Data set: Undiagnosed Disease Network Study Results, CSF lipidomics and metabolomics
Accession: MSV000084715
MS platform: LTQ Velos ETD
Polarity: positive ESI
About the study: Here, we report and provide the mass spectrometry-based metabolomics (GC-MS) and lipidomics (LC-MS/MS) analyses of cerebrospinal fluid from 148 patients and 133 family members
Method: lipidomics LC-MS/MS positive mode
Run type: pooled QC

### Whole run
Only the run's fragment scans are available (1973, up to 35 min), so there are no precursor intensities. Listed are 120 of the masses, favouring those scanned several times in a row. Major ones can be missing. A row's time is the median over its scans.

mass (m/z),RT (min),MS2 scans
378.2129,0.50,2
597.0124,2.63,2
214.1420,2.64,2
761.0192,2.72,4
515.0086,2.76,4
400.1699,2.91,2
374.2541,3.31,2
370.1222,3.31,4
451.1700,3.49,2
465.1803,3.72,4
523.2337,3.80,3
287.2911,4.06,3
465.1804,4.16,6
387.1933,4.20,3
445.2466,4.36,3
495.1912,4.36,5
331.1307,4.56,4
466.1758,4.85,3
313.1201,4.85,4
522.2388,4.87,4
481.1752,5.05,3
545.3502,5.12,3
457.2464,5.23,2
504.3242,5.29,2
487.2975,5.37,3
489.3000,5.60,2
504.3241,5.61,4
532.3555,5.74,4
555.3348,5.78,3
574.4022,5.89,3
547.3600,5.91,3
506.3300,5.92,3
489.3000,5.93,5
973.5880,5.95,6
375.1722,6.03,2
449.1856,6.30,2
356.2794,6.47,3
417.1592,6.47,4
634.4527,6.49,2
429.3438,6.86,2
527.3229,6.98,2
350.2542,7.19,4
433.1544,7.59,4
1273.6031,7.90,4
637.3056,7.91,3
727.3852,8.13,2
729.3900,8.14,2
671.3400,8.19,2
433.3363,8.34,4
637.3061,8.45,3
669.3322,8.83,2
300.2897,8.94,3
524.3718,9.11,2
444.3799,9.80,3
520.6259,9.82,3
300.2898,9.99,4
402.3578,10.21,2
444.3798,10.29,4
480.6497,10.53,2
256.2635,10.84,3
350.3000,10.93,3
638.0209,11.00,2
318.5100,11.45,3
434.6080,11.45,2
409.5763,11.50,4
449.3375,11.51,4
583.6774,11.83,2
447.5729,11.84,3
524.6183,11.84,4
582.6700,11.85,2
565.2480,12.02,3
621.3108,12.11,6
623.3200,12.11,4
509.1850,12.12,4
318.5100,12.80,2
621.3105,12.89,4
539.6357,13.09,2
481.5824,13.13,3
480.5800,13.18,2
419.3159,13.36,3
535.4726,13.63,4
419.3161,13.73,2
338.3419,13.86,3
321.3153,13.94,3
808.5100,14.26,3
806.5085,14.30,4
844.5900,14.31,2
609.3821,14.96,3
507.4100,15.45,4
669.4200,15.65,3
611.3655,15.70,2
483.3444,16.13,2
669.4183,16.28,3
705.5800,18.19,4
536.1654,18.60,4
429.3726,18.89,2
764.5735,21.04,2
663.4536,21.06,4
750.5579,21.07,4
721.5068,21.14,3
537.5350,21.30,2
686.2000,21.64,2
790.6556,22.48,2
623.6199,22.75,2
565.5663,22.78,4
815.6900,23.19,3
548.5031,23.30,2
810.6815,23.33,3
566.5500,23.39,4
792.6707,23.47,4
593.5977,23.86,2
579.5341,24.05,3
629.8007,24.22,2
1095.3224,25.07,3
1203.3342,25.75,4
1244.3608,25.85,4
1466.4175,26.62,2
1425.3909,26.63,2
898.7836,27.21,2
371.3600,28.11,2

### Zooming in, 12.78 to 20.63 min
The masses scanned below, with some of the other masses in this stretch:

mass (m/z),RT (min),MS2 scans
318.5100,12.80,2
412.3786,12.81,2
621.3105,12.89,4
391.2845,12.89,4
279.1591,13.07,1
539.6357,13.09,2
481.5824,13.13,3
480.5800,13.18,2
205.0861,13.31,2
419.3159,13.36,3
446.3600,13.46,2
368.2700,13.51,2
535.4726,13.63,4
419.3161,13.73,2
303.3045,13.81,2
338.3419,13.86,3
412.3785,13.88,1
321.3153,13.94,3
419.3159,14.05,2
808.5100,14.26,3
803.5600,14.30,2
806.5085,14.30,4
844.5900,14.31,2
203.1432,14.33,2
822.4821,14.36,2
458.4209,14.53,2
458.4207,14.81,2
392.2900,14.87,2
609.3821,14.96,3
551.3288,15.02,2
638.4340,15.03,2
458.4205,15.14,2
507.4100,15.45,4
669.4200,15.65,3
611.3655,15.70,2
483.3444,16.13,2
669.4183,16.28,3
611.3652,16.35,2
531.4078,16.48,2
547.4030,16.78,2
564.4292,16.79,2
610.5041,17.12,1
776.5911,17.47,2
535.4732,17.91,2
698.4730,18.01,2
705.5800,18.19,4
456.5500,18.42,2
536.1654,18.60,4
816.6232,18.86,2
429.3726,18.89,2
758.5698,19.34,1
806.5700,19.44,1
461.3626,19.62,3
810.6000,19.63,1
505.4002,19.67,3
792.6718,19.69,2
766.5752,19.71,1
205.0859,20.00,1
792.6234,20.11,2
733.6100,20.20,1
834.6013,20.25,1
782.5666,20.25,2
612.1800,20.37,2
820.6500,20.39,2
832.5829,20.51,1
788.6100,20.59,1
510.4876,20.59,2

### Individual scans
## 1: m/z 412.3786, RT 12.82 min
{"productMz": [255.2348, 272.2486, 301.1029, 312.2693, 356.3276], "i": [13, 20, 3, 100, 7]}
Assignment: Composition C25H50NO3+; not identified further. A better scan would help confirm this. Some main peaks are unassigned, so the spectrum may be mixed.

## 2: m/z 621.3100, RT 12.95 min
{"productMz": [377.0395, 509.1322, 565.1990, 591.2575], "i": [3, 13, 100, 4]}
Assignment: Ion formula probably C33H51O7P2+. A better scan would help confirm this. Some main peaks are unassigned, so the spectrum may be mixed.

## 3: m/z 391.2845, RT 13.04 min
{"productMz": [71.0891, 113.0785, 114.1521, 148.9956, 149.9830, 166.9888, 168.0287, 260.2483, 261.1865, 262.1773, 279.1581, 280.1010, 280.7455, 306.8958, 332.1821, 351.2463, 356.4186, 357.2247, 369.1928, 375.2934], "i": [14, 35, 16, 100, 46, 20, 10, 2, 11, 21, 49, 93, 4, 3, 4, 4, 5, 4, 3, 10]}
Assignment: Ion formula probably C24H39O4+. A better scan would help confirm this. Some main peaks are unassigned, so the spectrum may be mixed.

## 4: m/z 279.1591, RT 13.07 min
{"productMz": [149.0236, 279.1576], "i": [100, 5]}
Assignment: Likely formula C16H22O4 ([M+H]+, ion C16H23O4+). Class: Benzene and substituted derivatives.
Structure candidates for C16H22O4 [M+H]+, most likely first: Dibutyl phthalate, CCCCOC(=O)c1ccccc1C(=O)OCCCC (0.30); Diisobutyl phthalate, CC(C)COC(=O)c1ccccc1C(=O)OCC(C)C (0.05); Octyl hydrogen phthalate, CCCCCCCCOC(=O)c1ccccc1C(=O)O (0.05); not listed (0.60)
Annotated peaks: m/z 149.0236 C8H5O3+; m/z 279.1576 C16H23O4+ (precursor)

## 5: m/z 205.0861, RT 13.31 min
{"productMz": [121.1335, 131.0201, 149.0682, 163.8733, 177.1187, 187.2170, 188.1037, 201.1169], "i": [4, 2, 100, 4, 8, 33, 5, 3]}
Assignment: Ion formula probably C12H13O3+. A better scan would help confirm this. Some main peaks are unassigned, so the spectrum may be mixed.

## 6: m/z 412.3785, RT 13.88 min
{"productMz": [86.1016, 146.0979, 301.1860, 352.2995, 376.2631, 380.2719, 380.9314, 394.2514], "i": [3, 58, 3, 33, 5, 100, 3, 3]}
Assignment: Ion formula probably C25H50NO3+. Some main peaks are unassigned, so the spectrum may be mixed.

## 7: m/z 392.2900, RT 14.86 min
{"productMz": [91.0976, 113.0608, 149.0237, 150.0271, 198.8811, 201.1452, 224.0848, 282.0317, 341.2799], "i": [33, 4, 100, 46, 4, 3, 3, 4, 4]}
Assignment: Ion formula probably C24H39O4+. What was isolated is the M+1 isotope of that ion.

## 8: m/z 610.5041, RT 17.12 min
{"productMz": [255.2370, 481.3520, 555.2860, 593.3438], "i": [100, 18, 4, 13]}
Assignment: Ion formula probably C36H68NO6+. A better scan would help confirm this. Some main peaks are unassigned, so the spectrum may be mixed.

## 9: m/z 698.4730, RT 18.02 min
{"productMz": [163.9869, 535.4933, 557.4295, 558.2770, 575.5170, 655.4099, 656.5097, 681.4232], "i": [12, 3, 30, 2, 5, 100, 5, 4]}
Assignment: Ion formula probably C36H70NNaO8P+. A better scan would help confirm this. Some main peaks are unassigned, so the spectrum may be mixed.

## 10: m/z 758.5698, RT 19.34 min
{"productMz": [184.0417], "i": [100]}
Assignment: Ion formula probably C42H81NO8P+. A better scan would help confirm this. Some main peaks are unassigned, so the spectrum may be mixed.

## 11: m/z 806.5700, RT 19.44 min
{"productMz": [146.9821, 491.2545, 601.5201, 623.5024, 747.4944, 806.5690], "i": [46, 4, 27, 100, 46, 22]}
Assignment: Likely the lipid PC 36:3 (C44H82NO8P, [M+Na]+).
Annotated peaks: m/z 146.9821 C2H5NaO4P+; m/z 747.4944 C41H73NaO8P+ loss of C3H9N; m/z 806.5690 C44H82NNaO8P+ (precursor)

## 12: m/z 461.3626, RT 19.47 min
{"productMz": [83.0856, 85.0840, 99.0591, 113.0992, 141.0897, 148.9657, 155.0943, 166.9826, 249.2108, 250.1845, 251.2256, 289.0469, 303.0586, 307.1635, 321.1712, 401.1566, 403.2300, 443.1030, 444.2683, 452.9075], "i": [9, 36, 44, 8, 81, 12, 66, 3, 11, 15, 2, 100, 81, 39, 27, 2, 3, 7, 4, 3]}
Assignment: Ion formula probably C29H49O4+. A better scan would help confirm this. Some main peaks are unassigned, so the spectrum may be mixed.

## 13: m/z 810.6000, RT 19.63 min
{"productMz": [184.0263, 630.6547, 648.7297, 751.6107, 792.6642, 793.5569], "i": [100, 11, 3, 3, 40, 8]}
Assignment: Ion formula probably C46H85NO8P+. Some main peaks are unassigned, so the spectrum may be mixed.

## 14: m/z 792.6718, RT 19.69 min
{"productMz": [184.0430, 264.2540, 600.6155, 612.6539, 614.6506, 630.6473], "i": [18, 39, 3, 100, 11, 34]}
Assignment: Ion formula probably C48H90NO7+. A better scan would help confirm this.

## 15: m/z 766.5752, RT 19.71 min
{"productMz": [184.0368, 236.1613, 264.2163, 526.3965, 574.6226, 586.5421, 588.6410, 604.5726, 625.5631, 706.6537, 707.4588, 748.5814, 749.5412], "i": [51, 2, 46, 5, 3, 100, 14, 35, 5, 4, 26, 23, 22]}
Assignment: Ion formula probably C44H81NO7P+. A better scan would help confirm this.

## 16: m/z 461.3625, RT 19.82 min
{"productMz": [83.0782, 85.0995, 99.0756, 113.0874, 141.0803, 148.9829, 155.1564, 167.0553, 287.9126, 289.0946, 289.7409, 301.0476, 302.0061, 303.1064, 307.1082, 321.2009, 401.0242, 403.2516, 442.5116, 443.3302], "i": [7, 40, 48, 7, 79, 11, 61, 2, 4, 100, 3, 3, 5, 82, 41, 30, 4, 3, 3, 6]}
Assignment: Composition C29H49O4+; not identified further. A better scan would help confirm this. Some main peaks are unassigned, so the spectrum may be mixed.

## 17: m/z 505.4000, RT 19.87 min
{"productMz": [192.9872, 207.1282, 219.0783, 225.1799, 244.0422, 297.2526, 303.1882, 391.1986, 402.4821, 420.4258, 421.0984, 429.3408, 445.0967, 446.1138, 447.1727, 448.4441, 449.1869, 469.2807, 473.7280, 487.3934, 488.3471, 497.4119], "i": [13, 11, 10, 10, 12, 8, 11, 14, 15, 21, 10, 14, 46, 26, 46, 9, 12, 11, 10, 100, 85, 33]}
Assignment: Ion formula probably C30H53N2O4+.

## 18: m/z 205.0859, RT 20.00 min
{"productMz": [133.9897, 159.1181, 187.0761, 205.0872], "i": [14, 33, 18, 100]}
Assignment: Ion formula probably C12H13O3+.

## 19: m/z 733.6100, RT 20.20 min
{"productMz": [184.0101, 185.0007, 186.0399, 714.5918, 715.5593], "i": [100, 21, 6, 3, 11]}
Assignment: Ion formula probably C42H86O7P+. A better scan would help confirm this. Some main peaks are unassigned, so the spectrum may be mixed.

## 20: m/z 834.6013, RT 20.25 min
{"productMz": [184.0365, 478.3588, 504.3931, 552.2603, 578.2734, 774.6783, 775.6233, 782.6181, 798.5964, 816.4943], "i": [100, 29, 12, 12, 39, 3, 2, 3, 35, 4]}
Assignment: A weak lead: PC 40:6, C48H84NO8P, [M+H]+.
Annotated peaks: m/z 184.0365 C4H11NO5P+; m/z 478.3588 C29H51O3P+•

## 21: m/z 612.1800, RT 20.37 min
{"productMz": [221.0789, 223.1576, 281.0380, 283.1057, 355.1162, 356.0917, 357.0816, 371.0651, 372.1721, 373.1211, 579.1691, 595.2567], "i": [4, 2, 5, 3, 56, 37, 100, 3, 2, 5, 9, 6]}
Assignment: Reads as siloxane background ion. A better scan would help confirm this.

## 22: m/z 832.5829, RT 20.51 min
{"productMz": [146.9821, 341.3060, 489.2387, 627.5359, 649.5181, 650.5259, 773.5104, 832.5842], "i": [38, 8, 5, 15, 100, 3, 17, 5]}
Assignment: A weak lead: PC 38:4, C46H84NO8P, [M+Na]+.
Annotated peaks: m/z 146.9821 C2H5NaO4P+; m/z 341.3060 C21H41O3+; m/z 489.2387 C25H39NaO6P+; m/z 773.5104 C43H75NaO8P+ loss of C3H9N; m/z 832.5842 C46H84NNaO8P+ (precursor)

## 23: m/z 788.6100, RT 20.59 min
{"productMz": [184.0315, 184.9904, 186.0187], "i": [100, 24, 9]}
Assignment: A weak lead: PC 36:1, C44H86NO8P, [M+H]+. A better scan would help confirm this.

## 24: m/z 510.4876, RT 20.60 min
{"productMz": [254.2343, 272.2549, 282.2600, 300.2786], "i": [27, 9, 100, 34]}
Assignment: Ion formula probably C32H64NO3+. A better scan would help confirm this. Some main peaks are unassigned, so the spectrum may be mixed.

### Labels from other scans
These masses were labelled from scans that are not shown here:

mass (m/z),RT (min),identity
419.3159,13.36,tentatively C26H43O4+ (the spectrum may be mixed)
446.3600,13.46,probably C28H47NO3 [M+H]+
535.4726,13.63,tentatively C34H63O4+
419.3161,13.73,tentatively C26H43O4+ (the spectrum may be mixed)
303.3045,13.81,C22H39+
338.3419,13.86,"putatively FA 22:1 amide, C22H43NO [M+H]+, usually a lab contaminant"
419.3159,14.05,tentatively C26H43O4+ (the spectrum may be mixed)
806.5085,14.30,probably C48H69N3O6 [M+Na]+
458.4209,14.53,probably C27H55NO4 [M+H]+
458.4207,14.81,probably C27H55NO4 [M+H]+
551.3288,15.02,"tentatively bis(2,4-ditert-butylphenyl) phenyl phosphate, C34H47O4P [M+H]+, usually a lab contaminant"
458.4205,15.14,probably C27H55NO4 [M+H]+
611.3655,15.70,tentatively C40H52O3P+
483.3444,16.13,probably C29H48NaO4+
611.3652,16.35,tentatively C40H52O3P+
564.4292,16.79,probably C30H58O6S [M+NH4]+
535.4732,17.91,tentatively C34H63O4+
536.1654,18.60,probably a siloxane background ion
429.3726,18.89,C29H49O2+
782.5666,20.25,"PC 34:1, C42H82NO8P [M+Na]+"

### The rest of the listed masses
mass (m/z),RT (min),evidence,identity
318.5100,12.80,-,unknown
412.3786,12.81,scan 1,probably C25H50NO3+ (the spectrum may be mixed)
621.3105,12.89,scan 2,tentatively C33H51O7P2+ (the spectrum may be mixed)
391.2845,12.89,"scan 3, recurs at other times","tentatively C24H39O4+ (the spectrum may be mixed) (perhaps background, or a peak's tail)"
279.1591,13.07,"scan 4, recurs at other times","probably C16H22O4 [M+H]+ (perhaps background, or a peak's tail)"
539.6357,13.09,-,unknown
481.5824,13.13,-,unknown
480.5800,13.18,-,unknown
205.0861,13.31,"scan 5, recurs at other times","tentatively C12H13O3+ (the spectrum may be mixed) (perhaps background, or a peak's tail)"
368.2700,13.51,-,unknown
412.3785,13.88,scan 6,tentatively C25H50NO3+ (the spectrum may be mixed)
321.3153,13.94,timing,"probably [M+H-NH3]+ of the molecule that gives 338.3419 (putatively FA 22:1 amide), usually a lab contaminant"
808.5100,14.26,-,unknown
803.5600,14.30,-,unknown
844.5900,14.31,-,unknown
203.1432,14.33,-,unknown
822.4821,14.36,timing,probably [M+K]+ of the molecule that gives 806.5085 (C48H69N3O6)
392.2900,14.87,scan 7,perhaps an isotope peak of C24H39O4+
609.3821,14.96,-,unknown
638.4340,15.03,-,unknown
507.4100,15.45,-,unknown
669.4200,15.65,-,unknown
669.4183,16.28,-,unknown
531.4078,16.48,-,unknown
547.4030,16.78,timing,probably [M+H]+ of the molecule that gives 564.4292 (C30H58O6S)
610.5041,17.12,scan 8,tentatively C36H68NO6+ (the spectrum may be mixed)
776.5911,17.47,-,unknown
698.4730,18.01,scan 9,tentatively C36H70NNaO8P+ (the spectrum may be mixed)
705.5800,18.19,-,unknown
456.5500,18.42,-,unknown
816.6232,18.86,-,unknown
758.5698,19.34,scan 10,tentatively C42H81NO8P+ (the spectrum may be mixed)
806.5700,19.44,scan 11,"likely PC 36:3, C44H82NO8P [M+Na]+"
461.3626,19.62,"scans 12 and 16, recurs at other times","tentatively C29H49O4+ (the spectrum may be mixed) (perhaps background, or a peak's tail)"
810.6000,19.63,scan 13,tentatively C46H85NO8P+ (the spectrum may be mixed)
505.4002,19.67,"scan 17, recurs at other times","tentatively C30H53N2O4+ (perhaps background, or a peak's tail)"
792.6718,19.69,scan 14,tentatively C48H90NO7+
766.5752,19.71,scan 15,tentatively C44H81NO7P+
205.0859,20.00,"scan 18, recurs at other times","tentatively C12H13O3+ (perhaps background, or a peak's tail)"
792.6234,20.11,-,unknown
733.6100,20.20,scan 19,tentatively C42H86O7P+ (the spectrum may be mixed)
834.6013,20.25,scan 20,"tentatively PC 40:6, C48H84NO8P [M+H]+"
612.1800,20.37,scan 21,probably a siloxane background ion
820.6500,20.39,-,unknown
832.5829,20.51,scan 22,"tentatively PC 38:4, C46H84NO8P [M+Na]+"
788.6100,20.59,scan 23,"tentatively PC 36:1, C44H86NO8P [M+H]+"
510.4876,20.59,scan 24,tentatively C32H64NO3+ (the spectrum may be mixed)

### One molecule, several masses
- At 13.86 min, 2 masses probably come from one molecule, putatively FA 22:1 amide (C22H43NO), usually a lab contaminant: 338.3419 [M+H]+ and 321.3153 [M+H-NH3]+.
- At 14.30 min, 2 masses probably come from one molecule, C48H69N3O6: 806.5085 [M+Na]+ and 822.4821 [M+K]+.
- At 16.79 min, 2 masses probably come from one molecule, C30H58O6S: 564.4292 [M+NH4]+ and 547.4030 [M+H]+.